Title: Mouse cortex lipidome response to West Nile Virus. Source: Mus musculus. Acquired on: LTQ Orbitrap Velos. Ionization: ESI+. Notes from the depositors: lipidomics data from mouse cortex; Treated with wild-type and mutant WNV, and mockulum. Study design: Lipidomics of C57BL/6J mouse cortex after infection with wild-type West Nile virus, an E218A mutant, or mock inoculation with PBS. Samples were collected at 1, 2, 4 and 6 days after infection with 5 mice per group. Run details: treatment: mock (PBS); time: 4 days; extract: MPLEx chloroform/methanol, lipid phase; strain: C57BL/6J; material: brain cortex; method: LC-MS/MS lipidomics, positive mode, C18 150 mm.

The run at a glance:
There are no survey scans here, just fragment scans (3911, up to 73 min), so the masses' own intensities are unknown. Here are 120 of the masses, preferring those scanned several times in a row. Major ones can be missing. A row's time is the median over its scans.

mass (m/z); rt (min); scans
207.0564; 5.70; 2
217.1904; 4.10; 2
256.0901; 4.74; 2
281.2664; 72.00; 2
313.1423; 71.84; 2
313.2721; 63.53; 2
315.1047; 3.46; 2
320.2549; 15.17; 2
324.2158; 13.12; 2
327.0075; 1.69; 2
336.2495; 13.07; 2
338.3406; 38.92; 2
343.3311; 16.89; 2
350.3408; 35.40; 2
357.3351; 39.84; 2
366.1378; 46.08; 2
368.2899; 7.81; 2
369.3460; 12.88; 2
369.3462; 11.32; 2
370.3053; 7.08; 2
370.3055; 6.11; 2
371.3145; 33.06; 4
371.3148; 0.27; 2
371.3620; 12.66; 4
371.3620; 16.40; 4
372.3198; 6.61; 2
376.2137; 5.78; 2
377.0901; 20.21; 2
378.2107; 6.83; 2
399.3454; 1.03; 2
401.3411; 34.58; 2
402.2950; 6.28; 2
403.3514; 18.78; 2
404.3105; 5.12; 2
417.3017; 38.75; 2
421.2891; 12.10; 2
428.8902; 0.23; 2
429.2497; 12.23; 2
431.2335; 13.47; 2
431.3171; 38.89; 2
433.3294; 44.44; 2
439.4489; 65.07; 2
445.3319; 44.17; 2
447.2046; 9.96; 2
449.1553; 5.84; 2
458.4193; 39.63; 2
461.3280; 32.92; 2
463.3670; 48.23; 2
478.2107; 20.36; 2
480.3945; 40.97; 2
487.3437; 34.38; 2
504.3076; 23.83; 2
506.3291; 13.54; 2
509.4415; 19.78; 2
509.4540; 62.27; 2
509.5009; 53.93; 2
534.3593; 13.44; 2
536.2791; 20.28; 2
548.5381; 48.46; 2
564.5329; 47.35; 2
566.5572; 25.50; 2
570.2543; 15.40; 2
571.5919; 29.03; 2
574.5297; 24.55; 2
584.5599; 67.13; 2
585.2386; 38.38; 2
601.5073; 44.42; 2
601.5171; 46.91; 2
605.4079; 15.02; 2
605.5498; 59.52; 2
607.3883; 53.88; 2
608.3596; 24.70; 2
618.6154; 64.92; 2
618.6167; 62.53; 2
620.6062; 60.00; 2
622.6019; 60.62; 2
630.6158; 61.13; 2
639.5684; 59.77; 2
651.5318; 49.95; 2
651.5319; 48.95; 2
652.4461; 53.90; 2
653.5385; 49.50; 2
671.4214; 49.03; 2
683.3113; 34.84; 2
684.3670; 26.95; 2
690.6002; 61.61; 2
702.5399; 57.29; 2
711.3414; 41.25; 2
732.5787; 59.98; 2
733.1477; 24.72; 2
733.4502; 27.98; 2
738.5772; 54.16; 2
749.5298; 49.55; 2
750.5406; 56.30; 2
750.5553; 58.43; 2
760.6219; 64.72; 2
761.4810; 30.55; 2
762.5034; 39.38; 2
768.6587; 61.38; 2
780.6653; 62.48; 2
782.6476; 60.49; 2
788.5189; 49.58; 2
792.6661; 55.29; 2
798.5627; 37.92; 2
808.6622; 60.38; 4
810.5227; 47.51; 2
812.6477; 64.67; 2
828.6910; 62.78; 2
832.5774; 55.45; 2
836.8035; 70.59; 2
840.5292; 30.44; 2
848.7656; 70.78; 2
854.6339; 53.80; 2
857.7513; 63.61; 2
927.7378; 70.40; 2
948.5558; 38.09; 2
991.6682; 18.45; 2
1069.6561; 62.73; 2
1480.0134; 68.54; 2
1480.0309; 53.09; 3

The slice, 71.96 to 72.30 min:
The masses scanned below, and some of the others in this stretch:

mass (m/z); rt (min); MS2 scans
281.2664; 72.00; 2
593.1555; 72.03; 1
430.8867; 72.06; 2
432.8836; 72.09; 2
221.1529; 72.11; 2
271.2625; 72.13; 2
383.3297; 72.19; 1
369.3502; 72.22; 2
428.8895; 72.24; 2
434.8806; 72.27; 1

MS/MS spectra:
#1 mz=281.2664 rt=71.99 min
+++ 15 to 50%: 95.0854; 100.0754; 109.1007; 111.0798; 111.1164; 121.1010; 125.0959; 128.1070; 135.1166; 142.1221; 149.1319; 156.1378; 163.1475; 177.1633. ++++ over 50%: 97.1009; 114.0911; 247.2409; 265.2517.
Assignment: No confident formula. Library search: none.

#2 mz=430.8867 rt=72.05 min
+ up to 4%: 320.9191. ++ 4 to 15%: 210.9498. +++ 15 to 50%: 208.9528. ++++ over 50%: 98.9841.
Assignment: Reads as inorganic or metal-containing ion. (p = 0.80)

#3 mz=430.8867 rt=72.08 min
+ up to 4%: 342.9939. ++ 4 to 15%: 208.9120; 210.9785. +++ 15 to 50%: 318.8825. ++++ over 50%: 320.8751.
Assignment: Reads as inorganic or metal-containing ion. A better scan would help confirm this. (p = 0.78)

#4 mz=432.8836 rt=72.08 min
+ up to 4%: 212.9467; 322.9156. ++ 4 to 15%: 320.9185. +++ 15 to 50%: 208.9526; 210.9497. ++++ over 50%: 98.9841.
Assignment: Reads as inorganic or metal-containing ion. (p = 0.80)

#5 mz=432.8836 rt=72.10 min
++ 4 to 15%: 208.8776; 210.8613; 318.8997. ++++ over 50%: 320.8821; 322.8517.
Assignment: Reads as inorganic or metal-containing ion. A better scan would help confirm this. (p = 0.78)

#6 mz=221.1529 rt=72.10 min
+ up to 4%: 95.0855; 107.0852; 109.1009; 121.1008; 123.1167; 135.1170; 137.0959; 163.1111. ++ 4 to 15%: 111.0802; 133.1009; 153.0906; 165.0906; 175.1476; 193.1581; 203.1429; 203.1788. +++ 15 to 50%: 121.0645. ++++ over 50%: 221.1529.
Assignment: Ion formula C14H21O2+; adduct and structure open. (p = 1.00).
Peaks:
  95.0855 = C7H11+
  107.0852 = C8H11+
  109.1009 = C8H13+
  111.0802 = C7H11O+
  121.0645 = C8H9O+
  121.1008 = C9H13+
  123.1167 = C9H15+
  133.1009 = C10H13+
  135.1170 = C10H15+
  137.0959 = C9H13O+
  153.0906 = C9H13O2+
  163.1111 = C11H15O+
  165.0906 = C10H13O2+
  175.1476 = C13H19+
  193.1581 = C13H21O+
  203.1429 = C14H19O+
  221.1529 = C14H21O2+ precursor

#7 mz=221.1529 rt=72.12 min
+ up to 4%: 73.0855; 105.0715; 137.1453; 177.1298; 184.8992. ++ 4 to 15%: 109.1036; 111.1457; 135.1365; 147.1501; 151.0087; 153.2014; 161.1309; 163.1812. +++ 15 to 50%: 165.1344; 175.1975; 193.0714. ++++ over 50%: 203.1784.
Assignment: Ion formula C14H21O2+; adduct and structure open. A better scan would help confirm this. Some main peaks are unassigned, so the spectrum may be mixed.

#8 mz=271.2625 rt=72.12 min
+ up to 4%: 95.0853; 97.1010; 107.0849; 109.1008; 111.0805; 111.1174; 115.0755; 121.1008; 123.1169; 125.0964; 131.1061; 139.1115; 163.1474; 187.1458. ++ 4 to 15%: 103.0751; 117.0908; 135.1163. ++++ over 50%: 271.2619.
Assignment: Ion C17H35O2+, likely [M+H]+ of C17H34O2; structure open. (p = 0.96). Class: Fatty Acyls.
Peaks:
  95.0853 = C7H11+
  97.1010 = C7H13+
  103.0751 = C5H11O2+
  107.0849 = C8H11+
  109.1008 = C8H13+
  111.0805 = C7H11O+
  111.1174 = C8H15+
  115.0755 = C6H11O2+
  117.0908 = C6H13O2+
  121.1008 = C9H13+
  123.1169 = C9H15+
  125.0964 = C8H13O+
  131.1061 = C7H15O2+
  135.1163 = C10H15+
  139.1115 = C9H15O+
  271.2619 = C17H35O2+ precursor

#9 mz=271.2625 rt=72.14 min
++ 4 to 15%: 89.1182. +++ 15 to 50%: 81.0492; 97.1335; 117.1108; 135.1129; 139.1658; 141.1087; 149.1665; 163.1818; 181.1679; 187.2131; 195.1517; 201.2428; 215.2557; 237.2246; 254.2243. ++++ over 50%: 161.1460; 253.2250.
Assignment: Best ion formula, uncertain: C17H35O2+. Some main peaks are unassigned, so the spectrum may be mixed.

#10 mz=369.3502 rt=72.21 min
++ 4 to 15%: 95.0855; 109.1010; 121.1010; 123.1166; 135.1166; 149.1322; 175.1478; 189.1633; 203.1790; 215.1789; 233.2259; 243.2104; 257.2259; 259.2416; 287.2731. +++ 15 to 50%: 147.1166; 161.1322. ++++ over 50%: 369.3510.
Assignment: Ion formula C27H45+; adduct and structure open. (p = 1.00). Class: Steroids and steroid derivatives.
Peaks:
  95.0855 = C7H11+
  109.1010 = C8H13+
  121.1010 = C9H13+
  123.1166 = C9H15+
  135.1166 = C10H15+
  147.1166 = C11H15+
  149.1322 = C11H17+
  161.1322 = C12H17+
  175.1478 = C13H19+
  189.1633 = C14H21+
  203.1790 = C15H23+
  215.1789 = C16H23+
  233.2259 = C17H29+
  243.2104 = C18H27+
  257.2259 = C19H29+
  259.2416 = C19H31+
  287.2731 = C21H35+
  369.3510 = C27H45+ precursor

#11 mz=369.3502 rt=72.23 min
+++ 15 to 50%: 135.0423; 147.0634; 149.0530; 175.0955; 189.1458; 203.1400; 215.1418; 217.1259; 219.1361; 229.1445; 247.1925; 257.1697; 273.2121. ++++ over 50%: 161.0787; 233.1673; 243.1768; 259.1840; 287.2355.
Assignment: Ion formula C27H45+; adduct and structure open. A better scan would help confirm this. Some main peaks are unassigned, so the spectrum may be mixed.

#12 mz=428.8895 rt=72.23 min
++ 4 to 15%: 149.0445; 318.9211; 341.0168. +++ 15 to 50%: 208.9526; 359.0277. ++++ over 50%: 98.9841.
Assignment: [M+H]+ of C9H15Cl6O4P; probably Tris(1,3-dichloro-2-propyl) phosphate, O=P(OC(CCl)CCl)(OC(CCl)CCl)OC(CCl)CCl or a near isomer. (p = 0.77). Class: Organic phosphoric acids and derivatives.
Peaks:
  208.9526 = C3H8Cl2O4P+
Ranked candidates for C9H15Cl6O4P [M+H]+:
  Tris(1,3-dichloro-2-propyl) phosphate, O=P(OC(CCl)CCl)(OC(CCl)CCl)OC(CCl)CCl (0.40)
  something else (0.60)

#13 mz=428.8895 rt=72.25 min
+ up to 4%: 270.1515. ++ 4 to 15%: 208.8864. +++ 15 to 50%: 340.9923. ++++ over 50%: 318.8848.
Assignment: Ion formula C9H16Cl6O4P+; adduct and structure open. A better scan would help confirm this.

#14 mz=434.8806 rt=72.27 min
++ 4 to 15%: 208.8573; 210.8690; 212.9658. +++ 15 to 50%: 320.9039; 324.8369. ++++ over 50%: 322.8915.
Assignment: Reads as inorganic or metal-containing ion. (p = 0.65)

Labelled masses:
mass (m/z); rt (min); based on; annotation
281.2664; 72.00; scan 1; no label
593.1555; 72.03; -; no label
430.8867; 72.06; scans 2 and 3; probably an inorganic or metal-containing ion
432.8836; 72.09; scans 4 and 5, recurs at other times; probably an inorganic or metal-containing ion (perhaps background, or a peak's tail)
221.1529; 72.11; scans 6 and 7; C14H21O2+
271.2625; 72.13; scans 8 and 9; probably C17H34O2 [M+H]+
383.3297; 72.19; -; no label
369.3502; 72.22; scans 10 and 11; C27H45+
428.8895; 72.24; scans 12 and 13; likely Tris(1,3-dichloro-2-propyl) phosphate or an isomer, C9H15Cl6O4P [M+H]+, usually a lab contaminant
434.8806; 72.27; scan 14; probably an inorganic or metal-containing ion